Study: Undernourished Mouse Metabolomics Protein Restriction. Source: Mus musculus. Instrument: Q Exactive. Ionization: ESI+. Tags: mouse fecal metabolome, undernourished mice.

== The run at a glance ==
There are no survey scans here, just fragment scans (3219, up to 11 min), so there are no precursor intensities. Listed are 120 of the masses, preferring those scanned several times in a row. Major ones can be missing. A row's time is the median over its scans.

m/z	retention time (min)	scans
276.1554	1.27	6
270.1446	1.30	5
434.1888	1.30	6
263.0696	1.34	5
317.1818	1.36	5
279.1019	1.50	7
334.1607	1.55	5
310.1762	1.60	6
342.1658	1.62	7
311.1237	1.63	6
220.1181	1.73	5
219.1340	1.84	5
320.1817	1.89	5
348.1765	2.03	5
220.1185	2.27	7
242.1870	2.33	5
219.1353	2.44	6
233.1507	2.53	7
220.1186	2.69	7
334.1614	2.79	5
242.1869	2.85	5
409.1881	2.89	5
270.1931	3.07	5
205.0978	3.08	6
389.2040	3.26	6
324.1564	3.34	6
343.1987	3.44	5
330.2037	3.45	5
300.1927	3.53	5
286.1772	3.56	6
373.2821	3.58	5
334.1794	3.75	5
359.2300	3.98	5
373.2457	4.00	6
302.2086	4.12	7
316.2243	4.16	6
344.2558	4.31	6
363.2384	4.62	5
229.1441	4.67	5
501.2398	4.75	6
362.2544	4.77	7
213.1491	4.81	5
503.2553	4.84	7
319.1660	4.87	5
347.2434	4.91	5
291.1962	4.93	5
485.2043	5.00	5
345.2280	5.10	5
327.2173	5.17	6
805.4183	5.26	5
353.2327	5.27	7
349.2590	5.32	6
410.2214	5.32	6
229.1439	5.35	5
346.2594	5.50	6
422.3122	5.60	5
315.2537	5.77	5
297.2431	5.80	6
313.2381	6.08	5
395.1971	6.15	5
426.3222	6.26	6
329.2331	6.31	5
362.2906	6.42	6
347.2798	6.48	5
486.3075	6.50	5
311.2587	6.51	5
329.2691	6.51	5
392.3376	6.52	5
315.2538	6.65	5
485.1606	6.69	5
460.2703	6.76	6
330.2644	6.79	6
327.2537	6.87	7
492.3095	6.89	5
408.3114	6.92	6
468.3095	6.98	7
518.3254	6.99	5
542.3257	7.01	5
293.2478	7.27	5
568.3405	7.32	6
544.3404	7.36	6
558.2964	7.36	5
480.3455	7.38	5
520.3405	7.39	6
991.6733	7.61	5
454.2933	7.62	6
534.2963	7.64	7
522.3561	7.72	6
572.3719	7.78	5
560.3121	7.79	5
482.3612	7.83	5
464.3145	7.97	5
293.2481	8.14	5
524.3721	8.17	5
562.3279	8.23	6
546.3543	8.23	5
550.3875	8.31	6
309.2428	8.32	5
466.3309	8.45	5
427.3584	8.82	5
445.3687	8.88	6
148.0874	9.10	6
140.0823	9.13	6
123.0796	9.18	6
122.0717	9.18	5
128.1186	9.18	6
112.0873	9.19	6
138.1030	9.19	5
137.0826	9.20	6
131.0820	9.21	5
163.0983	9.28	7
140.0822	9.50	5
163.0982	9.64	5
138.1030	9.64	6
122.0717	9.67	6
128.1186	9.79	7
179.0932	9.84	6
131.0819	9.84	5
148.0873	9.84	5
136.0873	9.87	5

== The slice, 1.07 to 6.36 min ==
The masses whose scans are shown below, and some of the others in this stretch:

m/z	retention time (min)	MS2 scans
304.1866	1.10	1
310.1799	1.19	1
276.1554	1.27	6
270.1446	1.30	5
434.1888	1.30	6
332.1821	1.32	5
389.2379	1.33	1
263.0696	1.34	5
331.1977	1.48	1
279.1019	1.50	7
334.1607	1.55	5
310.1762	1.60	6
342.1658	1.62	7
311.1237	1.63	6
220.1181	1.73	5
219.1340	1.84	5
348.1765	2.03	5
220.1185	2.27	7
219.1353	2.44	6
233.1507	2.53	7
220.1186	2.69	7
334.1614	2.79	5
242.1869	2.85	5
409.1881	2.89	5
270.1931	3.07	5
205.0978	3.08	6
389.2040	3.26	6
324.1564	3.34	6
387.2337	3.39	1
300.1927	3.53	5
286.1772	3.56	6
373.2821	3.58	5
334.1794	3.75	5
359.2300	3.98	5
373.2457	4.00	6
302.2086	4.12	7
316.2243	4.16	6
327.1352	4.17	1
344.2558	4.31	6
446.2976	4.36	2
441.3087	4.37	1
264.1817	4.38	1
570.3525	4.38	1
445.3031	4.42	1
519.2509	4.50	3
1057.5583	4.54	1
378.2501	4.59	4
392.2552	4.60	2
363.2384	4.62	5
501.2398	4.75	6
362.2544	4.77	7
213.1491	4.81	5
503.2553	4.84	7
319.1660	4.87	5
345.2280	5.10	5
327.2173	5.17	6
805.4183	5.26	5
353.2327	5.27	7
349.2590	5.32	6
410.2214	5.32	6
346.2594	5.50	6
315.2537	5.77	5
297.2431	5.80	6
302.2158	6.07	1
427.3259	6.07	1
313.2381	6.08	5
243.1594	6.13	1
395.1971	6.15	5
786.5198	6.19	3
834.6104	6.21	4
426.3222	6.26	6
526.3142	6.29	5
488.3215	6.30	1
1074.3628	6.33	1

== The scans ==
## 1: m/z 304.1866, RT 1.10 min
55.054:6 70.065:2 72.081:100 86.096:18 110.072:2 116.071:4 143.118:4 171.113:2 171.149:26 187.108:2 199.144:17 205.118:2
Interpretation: Tentatively Val-Val-Ser, CC(C)C(N)C(=O)NC(C(=O)NC(CO)C(=O)O)C(C)C or a related isomer (C13H25N3O5, [M+H]+). Estimated probability 0.67.
Annotated peaks: 199.144 C10H19N2O2+; 171.149 C9H19N2O+; 143.118 C7H15N2O+; 86.096 C5H12N+; 72.081 C4H10N+; 55.054 C4H7+

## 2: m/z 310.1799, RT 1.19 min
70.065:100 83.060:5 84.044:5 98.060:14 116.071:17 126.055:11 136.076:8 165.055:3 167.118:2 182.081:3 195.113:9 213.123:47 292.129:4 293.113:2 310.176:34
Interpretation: By mass alone: 116.071 C5H10NO2+, 98.060 C5H8NO+, 70.065 C4H8N+. Tentative formulas, best first: C12H28N3O4S+ 0.28. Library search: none.

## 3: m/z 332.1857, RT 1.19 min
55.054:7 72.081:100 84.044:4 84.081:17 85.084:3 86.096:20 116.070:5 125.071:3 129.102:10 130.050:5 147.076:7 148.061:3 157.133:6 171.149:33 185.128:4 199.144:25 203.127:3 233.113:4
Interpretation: By mass alone: 86.096 C5H12N+, 84.081 C5H10N+, 72.081 C4H10N+, 55.054 C4H7+. No confident formula. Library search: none.

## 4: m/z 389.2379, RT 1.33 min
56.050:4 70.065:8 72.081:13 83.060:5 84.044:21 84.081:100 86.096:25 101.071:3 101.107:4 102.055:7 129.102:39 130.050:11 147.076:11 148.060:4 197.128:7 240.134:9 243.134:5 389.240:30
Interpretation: C17H33N4O6+; most likely C17H32N4O6 as [M+H]+. No structure assigned. Estimated probability 0.98.
Annotated peaks: 389.240 precursor; 243.134 C11H19N2O4+; 240.134 C11H18N3O3+; 197.128 C10H17N2O2+; 148.060 C5H10NO4+; 147.076 C5H11N2O3+; 130.050 C5H8NO3+; 129.102 C6H13N2O+; 102.055 C4H8NO2+; 101.107 C5H13N2+; 86.096 C5H12N+; 84.081 C5H10N+; 84.044 C4H6NO+; 83.060 C4H7N2+; 72.081 C4H10N+; 70.065 C4H8N+
Ranked candidates for C17H32N4O6 [M+H]+: Lys-Glu-Ile, CCC(C)C(NC(=O)C(CCC(=O)O)NC(=O)C(N)CCCCN)C(=O)O, p=0.08; Lys-Glu-Leu, CC(C)CC(NC(=O)C(CCC(=O)O)NC(=O)C(N)CCCCN)C(=O)O, p=0.08; not listed, p=0.84

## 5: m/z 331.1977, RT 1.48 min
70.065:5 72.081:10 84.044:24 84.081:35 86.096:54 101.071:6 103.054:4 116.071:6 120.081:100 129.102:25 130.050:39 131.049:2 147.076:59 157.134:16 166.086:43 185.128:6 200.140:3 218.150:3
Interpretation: C14H27N4O5+; most likely C14H26N4O5 as [M+H]+. No structure assigned. This scan alone may not settle the call. Estimated probability 0.88.
Annotated peaks: 185.128 C9H17N2O2+; 166.086 C9H12NO2+; 157.134 C8H17N2O+; 147.076 C5H11N2O3+; 130.050 C5H8NO3+; 129.102 C6H13N2O+; 120.081 C8H10N+; 116.071 C5H10NO2+; 103.054 C8H7+; 101.071 C4H9N2O+; 86.096 C5H12N+; 84.081 C5H10N+; 84.044 C4H6NO+; 72.081 C4H10N+; 70.065 C4H8N+
Ranked candidates for C14H26N4O5 [M+H]+: Ala-Leu-Gln, CC(C)CC(NC(=O)C(C)N)C(=O)NC(CCC(N)=O)C(=O)O, p=0.08; Ile-Ala-Gln, CCC(C)C(N)C(=O)NC(C)C(=O)NC(CCC(N)=O)C(=O)O, p=0.04; Leu-Ala-Gln, CC(C)CC(N)C(=O)NC(C)C(=O)NC(CCC(N)=O)C(=O)O, p=0.04; Ala-Ile-Gln, CCC(C)C(NC(=O)C(C)N)C(=O)NC(CCC(N)=O)C(=O)O, p=0.04; not listed, p=0.80

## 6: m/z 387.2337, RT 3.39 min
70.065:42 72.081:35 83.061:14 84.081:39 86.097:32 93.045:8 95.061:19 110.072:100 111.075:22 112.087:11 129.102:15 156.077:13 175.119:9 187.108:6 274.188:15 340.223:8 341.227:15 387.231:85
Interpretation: Tentative composition C18H32N3O6+. What was isolated is the M+1 isotope of that ion. Estimated probability 0.63.

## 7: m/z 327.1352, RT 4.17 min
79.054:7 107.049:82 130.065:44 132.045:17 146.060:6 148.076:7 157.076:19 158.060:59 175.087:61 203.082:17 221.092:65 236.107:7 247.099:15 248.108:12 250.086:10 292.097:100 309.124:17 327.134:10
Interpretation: C18H19N2O4+; most likely C18H18N2O4 as [M+H]+. No structure assigned. Estimated probability 0.89.
Annotated peaks: 327.134 precursor; 309.124 C18H17N2O3+ (H2O lost); 292.097 C18H14NO3+ (H2O + NH3 lost); 250.086 C16H12NO2+ (C2H7NO2 lost); 248.108 C17H14NO+ (CH5NO3 lost); 247.099 C17H13NO+•; 236.107 C16H14NO+ (C2H5NO3 lost); 221.092 C11H13N2O3+; 203.082 C11H11N2O2+; 175.087 C10H11N2O+; 158.060 C10H8NO+; 157.076 C10H9N2+; 148.076 C9H10NO+; 146.060 C9H8NO+; 132.045 C8H6NO+; 130.065 C9H8N+; 107.049 C7H7O+; 79.054 C6H7+

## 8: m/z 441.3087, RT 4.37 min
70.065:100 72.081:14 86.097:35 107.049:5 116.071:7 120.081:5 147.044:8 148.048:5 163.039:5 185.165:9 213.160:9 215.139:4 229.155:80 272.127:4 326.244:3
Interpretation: C22H41N4O5+; most likely C22H40N4O5 as [M+H]+. No structure assigned. Estimated probability 0.99.
Annotated peaks: 229.155 C11H21N2O3+; 215.139 C10H19N2O3+; 213.160 C11H21N2O2+; 185.165 C10H21N2O+; 163.039 C9H7O3+; 147.044 C9H7O2+; 120.081 C8H10N+; 116.071 C5H10NO2+; 107.049 C7H7O+; 86.097 C5H12N+; 72.081 C4H10N+; 70.065 C4H8N+

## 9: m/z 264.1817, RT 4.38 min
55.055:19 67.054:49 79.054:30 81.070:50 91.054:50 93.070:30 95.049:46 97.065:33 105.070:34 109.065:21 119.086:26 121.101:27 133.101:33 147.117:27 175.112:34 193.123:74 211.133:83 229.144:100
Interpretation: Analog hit: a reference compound | NC(CCCCCC(=O)O)CCCCC(=O)O | [M+H]+ | delta +18.0106 | +H2O. Ion formula C12H26NO5+. Reads as water added: a hydrated form, or a less dehydrated ion of the same compound. The formula is firmer than the structure.
Annotated peaks: 229.144 C12H21O4+ (H2O + NH3 lost); 211.133 C12H19O3+ (2 H2O + NH3 lost); 193.123 C12H17O2+; 175.112 C12H15O+; 147.117 C11H15+; 133.101 C10H13+; 121.101 C9H13+; 119.086 C9H11+; 109.065 C7H9O+; 105.070 C8H9+; 97.065 C6H9O+; 95.049 C6H7O+; 93.070 C7H9+; 91.054 C7H7+; 81.070 C6H9+; 79.054 C6H7+; 67.054 C5H7+

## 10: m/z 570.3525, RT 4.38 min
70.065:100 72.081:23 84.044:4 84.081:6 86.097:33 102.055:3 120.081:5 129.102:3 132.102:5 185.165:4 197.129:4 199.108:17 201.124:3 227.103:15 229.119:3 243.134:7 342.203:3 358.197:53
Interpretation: C27H48N5O8+; most likely C27H47N5O8 as [M+H]+. No structure assigned. Estimated probability 0.99. Class: Polypeptides.
Annotated peaks: 358.197 C16H28N3O6+; 243.134 C11H19N2O4+; 227.103 C10H15N2O4+; 199.108 C9H15N2O3+; 185.165 C10H21N2O+; 132.102 C6H14NO2+; 120.081 C8H10N+; 86.097 C5H12N+; 84.081 C5H10N+; 72.081 C4H10N+; 70.065 C4H8N+

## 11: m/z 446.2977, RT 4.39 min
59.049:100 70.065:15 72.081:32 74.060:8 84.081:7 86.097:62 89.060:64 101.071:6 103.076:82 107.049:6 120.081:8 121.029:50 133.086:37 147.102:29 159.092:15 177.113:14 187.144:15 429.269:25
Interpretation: Composition C19H44NO10+; not identified further. Estimated probability 1.00. Class: Organooxygen compounds.
Annotated peaks: 429.269 C19H41O10+ (NH3 lost); 177.113 C8H17O4+; 147.102 C7H15O3+; 133.086 C6H13O3+; 121.029 C7H5O2+; 107.049 C7H7O+; 103.076 C5H11O2+; 89.060 C4H9O2+; 59.049 C3H7O+

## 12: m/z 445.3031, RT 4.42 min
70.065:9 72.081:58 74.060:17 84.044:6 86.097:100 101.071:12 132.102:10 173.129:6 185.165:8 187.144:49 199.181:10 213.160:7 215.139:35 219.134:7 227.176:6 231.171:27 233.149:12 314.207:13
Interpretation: C21H41N4O6+; most likely C21H40N4O6 as [M+H]+. No structure assigned. Estimated probability 0.93.
Annotated peaks: 314.207 C15H28N3O4+; 233.149 C10H21N2O4+; 231.171 C11H23N2O3+; 227.176 C12H23N2O2+; 219.134 C9H19N2O4+; 215.139 C10H19N2O3+; 213.160 C11H21N2O2+; 199.181 C11H23N2O+; 187.144 C9H19N2O2+; 185.165 C10H21N2O+; 173.129 C8H17N2O2+; 132.102 C6H14NO2+; 101.071 C4H9N2O+; 86.097 C5H12N+; 84.044 C4H6NO+; 74.060 C3H8NO+; 72.081 C4H10N+; 70.065 C4H8N+

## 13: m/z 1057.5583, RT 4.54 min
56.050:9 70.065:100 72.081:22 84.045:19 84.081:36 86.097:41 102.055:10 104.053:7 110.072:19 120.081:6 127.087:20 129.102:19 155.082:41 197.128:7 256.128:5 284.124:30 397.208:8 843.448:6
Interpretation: By mass alone: 155.082 C7H11N2O2+, 129.102 C6H13N2O+, 127.087 C6H11N2O+, 120.081 C8H10N+, 110.072 C5H8N3+, 102.055 C4H8NO2+, 86.097 C5H12N+, 84.081 C5H10N+, 84.045 C4H6NO+, 72.081 C4H10N+, 70.065 C4H8N+, 56.050 C3H6N+. No confident formula. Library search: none.

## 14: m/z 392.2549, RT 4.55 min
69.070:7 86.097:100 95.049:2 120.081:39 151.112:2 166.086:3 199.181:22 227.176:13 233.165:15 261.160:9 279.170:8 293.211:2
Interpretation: Tentatively Leu-Leu-Phe, CC(C)CC(N)C(=O)NC(CC(C)C)C(=O)NC(Cc1ccccc1)C(=O)O or a related isomer (C21H33N3O4, [M+H]+). Estimated probability 0.52. Class: Polypeptides. This scan alone may not settle the call.
Annotated peaks: 279.170 C15H23N2O3+; 261.160 C15H21N2O2+; 233.165 C14H21N2O+; 227.176 C12H23N2O2+; 199.181 C11H23N2O+; 120.081 C8H10N+; 86.097 C5H12N+; 69.070 C5H9+
Ranked candidates for C21H33N3O4 [M+H]+: Leu-Leu-Phe, CC(C)CC(N)C(=O)NC(CC(C)C)C(=O)NC(Cc1ccccc1)C(=O)O, p=0.19; Ile-Leu-Phe, CCC(C)C(N)C(=O)NC(CC(C)C)C(=O)NC(Cc1ccccc1)C(=O)O, p=0.05; Leu-Ile-Phe, CCC(C)C(NC(=O)C(N)CC(C)C)C(=O)NC(Cc1ccccc1)C(=O)O, p=0.04; Ile-Ile-Phe, CCC(C)C(N)C(=O)NC(C(=O)NC(Cc1ccccc1)C(=O)O)C(C)CC, p=0.03; not listed, p=0.69

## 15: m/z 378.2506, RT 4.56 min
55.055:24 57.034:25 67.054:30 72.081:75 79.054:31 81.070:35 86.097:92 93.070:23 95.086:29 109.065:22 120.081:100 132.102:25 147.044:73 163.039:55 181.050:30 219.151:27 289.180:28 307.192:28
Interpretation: Tentative composition C18H36NO7+. This scan alone may not settle the call. Estimated probability 0.81.
Annotated peaks: 307.192 C18H27O4+; 289.180 C18H25O3+; 181.050 C9H9O4+; 163.039 C9H7O3+; 147.044 C9H7O2+; 109.065 C7H9O+; 95.086 C7H11+; 93.070 C7H9+; 81.070 C6H9+; 79.054 C6H7+; 67.054 C5H7+; 57.034 C3H5O+; 55.055 C4H7+

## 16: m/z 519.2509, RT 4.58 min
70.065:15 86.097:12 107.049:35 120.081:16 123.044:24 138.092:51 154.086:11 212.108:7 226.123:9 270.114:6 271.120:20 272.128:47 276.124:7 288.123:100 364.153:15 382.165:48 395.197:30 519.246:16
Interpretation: Tentative composition C30H35N2O6+. Estimated probability 0.60.
Annotated peaks: 519.246 precursor; 395.197 C23H27N2O4+; 382.165 C22H24NO5+; 288.123 C16H18NO4+; 276.124 C15H18NO4+; 272.128 C16H18NO3+; 271.120 C16H17NO3+•; 270.114 C16H16NO3+; 226.123 C15H16NO+; 212.108 C14H14NO+; 154.086 C8H12NO2+; 138.092 C8H12NO+; 123.044 C7H7O2+; 120.081 C8H10N+; 107.049 C7H7O+; 86.097 C5H12N+; 70.065 C4H8N+

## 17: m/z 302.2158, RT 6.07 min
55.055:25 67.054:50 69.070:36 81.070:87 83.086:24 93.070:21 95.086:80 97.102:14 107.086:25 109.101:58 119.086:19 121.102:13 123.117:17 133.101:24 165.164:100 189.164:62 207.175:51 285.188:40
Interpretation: Tentative composition C16H32NO2S+. Estimated probability 0.81.
Annotated peaks: 285.188 C16H29O2S+ (NH3 lost); 207.175 C14H23O+; 189.164 C14H21+; 165.164 C12H21+; 133.101 C10H13+; 123.117 C9H15+; 121.102 C9H13+; 119.086 C9H11+; 109.101 C8H13+; 107.086 C8H11+; 97.102 C7H13+; 95.086 C7H11+; 93.070 C7H9+; 83.086 C6H11+; 81.070 C6H9+; 69.070 C5H9+; 67.054 C5H7+; 55.055 C4H7+

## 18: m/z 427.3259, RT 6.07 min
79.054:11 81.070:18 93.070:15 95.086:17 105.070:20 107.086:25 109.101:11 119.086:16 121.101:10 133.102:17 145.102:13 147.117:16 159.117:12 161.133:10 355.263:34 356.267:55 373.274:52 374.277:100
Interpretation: Composition C24H44NO5+; not identified further. Estimated probability 0.98. Class: Steroids and steroid derivatives. What was isolated is the M+1 isotope of that ion.

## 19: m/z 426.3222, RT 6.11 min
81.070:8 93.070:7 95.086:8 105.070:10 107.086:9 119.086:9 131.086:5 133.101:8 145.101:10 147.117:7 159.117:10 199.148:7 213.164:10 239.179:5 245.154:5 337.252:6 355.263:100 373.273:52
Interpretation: cholic acid, C24H40O5, [M+NH4]+, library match (level 2). SMILES CC(CCC(=O)O)C1CCC2C3C(O)CC4CC(O)CCC4(C)C3CC(O)C12C. Belongs to Steroids and steroid derivatives.
Annotated peaks: 373.273 C24H37O3+ (2 H2O + NH3 lost); 355.263 C24H35O2+; 337.252 C24H33O+; 213.164 C16H21+; 199.148 C15H19+; 159.117 C12H15+; 147.117 C11H15+; 145.101 C11H13+; 133.101 C10H13+; 131.086 C10H11+; 119.086 C9H11+; 107.086 C8H11+; 105.070 C8H9+; 95.086 C7H11+; 93.070 C7H9+; 81.070 C6H9+

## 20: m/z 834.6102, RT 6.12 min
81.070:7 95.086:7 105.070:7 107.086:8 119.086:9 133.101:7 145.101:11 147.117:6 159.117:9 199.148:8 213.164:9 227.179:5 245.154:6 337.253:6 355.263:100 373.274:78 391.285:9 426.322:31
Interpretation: Appears at about the same time as scan 19, and the two masses fit one molecule, C24H40O5, as [M+NH4]+ there and [2M+NH4]+ here. Tentatively cholic acid, CC(CCC(=O)O)C1CCC2C3C(O)CC4CC(O)CCC4(C)C3CC(O)C12C (C24H40O5, [2M+NH4]+). Estimated probability 0.53. Class: Steroids and steroid derivatives. Another ion of the same compound would help confirm this.
Annotated peaks: 426.322 C24H44NO5+; 391.285 C24H39O4+; 373.274 C24H37O3+; 355.263 C24H35O2+; 337.253 C24H33O+; 245.154 C16H21O2+; 227.179 C17H23+; 213.164 C16H21+; 199.148 C15H19+; 159.117 C12H15+; 147.117 C11H15+; 145.101 C11H13+; 133.101 C10H13+; 119.086 C9H11+; 107.086 C8H11+; 105.070 C8H9+; 95.086 C7H11+; 81.070 C6H9+

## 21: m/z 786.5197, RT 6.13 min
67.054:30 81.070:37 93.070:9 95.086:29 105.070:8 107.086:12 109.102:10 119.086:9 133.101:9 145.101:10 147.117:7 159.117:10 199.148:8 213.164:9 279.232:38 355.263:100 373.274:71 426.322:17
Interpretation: By mass alone: 159.117 C12H15+, 147.117 C11H15+, 145.101 C11H13+, 133.101 C10H13+, 119.086 C9H11+, 109.102 C8H13+, 107.086 C8H11+, 105.070 C8H9+, 95.086 C7H11+, 93.070 C7H9+, 81.070 C6H9+, 67.054 C5H7+. No confident formula. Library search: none.

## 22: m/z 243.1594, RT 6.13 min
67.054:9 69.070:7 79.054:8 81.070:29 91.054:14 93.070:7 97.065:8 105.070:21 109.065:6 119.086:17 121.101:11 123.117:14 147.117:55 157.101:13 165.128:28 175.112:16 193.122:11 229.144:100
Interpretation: Tentatively the lipid FA 12:2;O2 methyl ester (C13H22O4, [M+H]+). Estimated probability 0.54.
Annotated peaks: 229.144 C12H21O4+ (CH2 lost); 193.122 C12H17O2+; 175.112 C12H15O+; 165.128 C11H17O+ (C2H6O3 lost); 157.101 C12H13+; 147.117 C11H15+; 123.117 C9H15+; 121.101 C9H13+; 119.086 C9H11+; 109.065 C7H9O+; 105.070 C8H9+; 97.065 C6H9O+; 93.070 C7H9+; 91.054 C7H7+; 81.070 C6H9+; 79.054 C6H7+; 69.070 C5H9+; 67.054 C5H7+

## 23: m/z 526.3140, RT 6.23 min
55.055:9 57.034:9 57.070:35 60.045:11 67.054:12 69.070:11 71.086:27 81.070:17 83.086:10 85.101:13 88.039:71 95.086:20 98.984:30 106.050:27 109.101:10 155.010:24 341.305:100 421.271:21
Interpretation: Tentatively the lipid LPS 18:0 (C24H48NO9P, [M+H]+). Estimated probability 0.69.
Annotated peaks: 421.271 C21H42O6P+; 341.305 C21H41O3+; 155.010 C3H8O5P+; 109.101 C8H13+; 106.050 C3H8NO3+; 98.984 H4O4P+; 95.086 C7H11+; 88.039 C3H6NO2+; 85.101 C6H13+; 83.086 C6H11+; 81.070 C6H9+; 71.086 C5H11+; 69.070 C5H9+; 67.054 C5H7+; 60.045 C2H6NO+; 57.070 C4H9+; 57.034 C3H5O+; 55.055 C4H7+

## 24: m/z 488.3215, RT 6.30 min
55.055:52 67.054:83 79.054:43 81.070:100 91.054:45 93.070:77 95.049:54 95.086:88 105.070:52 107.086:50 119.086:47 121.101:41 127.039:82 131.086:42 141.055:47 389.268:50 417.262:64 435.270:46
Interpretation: By mass alone: 141.055 C7H9O3+, 131.086 C10H11+, 127.039 C6H7O3+, 121.101 C9H13+, 119.086 C9H11+, 107.086 C8H11+, 105.070 C8H9+, 95.086 C7H11+, 95.049 C6H7O+, 93.070 C7H9+, 91.054 C7H7+, 81.070 C6H9+, 79.054 C6H7+, 67.054 C5H7+, 55.055 C4H7+. Tentative formulas, best first: C25H46NO8+ 0.37. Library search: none. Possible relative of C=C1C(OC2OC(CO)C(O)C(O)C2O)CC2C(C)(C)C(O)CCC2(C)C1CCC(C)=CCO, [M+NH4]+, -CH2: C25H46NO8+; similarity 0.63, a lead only.

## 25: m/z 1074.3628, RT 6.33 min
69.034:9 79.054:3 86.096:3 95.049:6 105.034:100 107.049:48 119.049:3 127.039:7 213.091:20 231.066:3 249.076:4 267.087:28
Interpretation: By mass alone: 127.039 C6H7O3+, 107.049 C7H7O+, 95.049 C6H7O+, 69.034 C4H5O+. No confident formula. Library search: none.

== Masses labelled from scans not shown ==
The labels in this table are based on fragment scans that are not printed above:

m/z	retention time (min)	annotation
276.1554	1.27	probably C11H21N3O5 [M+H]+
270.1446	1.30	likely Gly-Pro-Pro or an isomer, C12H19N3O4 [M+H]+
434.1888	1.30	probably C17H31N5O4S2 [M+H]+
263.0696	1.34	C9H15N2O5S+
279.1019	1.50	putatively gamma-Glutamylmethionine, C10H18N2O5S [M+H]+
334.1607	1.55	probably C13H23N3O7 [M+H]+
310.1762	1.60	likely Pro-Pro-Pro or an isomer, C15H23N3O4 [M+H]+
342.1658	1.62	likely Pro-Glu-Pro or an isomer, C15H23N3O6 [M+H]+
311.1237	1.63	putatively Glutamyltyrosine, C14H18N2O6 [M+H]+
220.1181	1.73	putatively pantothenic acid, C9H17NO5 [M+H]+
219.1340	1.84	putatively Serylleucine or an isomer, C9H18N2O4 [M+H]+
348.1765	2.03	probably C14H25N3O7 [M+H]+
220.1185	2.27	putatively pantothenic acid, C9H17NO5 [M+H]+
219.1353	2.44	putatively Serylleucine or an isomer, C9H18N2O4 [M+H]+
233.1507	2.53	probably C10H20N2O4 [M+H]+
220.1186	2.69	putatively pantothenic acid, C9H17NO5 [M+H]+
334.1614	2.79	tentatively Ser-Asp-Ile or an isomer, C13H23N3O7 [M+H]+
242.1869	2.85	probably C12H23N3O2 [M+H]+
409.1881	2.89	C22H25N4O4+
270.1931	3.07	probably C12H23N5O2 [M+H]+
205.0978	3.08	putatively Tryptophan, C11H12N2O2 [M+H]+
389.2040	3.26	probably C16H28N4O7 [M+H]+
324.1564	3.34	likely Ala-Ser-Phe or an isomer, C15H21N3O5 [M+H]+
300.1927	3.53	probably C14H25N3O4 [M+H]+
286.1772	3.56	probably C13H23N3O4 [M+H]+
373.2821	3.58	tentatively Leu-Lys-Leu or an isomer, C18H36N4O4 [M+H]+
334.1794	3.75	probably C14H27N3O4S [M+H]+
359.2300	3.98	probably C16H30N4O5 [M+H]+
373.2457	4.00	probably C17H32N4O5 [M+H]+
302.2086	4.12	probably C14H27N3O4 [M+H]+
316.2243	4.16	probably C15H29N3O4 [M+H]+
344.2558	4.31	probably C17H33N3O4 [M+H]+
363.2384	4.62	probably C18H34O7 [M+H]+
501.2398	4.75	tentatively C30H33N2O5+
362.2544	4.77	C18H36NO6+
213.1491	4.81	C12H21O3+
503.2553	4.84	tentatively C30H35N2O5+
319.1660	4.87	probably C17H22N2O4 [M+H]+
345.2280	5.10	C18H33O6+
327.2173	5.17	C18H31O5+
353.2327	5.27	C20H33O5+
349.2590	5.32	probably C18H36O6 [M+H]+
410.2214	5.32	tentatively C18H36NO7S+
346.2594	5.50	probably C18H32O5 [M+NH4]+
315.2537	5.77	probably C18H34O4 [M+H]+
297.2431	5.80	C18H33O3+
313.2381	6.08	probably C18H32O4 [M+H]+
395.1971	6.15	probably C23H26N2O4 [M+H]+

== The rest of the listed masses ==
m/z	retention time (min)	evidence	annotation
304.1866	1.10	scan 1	tentatively Val-Val-Ser or an isomer, C13H25N3O5 [M+H]+
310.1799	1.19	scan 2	not assigned
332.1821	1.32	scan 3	not assigned
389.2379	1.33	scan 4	probably C17H32N4O6 [M+H]+
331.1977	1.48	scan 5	probably C14H26N4O5 [M+H]+
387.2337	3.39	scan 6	perhaps an isotope peak of C18H32N3O6+
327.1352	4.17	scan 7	probably C18H18N2O4 [M+H]+
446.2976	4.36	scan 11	C19H44NO10+, in a PEG-type series, so probably a contaminant
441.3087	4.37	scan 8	probably C22H40N4O5 [M+H]+
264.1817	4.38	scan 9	C12H26NO5+
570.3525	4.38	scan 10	probably C27H47N5O8 [M+H]+
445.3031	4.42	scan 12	probably C21H40N4O6 [M+H]+
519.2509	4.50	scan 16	tentatively C30H35N2O6+
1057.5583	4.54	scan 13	not assigned
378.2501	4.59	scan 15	tentatively C18H36NO7+
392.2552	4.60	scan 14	tentatively Leu-Leu-Phe or an isomer, C21H33N3O4 [M+H]+
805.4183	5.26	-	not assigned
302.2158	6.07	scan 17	tentatively C16H32NO2S+
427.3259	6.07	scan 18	perhaps an isotope peak of C24H44NO5+
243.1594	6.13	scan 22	tentatively FA 12:2;O2 methyl ester, C13H22O4 [M+H]+
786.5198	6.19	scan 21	not assigned
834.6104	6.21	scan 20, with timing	probably [2M+NH4]+ of the molecule that gives 426.3222 (putatively cholic acid)
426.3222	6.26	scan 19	putatively cholic acid, C24H40O5 [M+NH4]+
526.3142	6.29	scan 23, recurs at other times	tentatively LPS 18:0, C24H48NO9P [M+H]+ (perhaps background, or a peak's tail)
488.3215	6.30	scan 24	not assigned
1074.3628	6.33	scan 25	not assigned

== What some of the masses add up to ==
- At 6.26 min, 2 masses probably come from one molecule, putatively cholic acid (C24H40O5): 426.3222 [M+NH4]+ and 834.6104 [2M+NH4]+.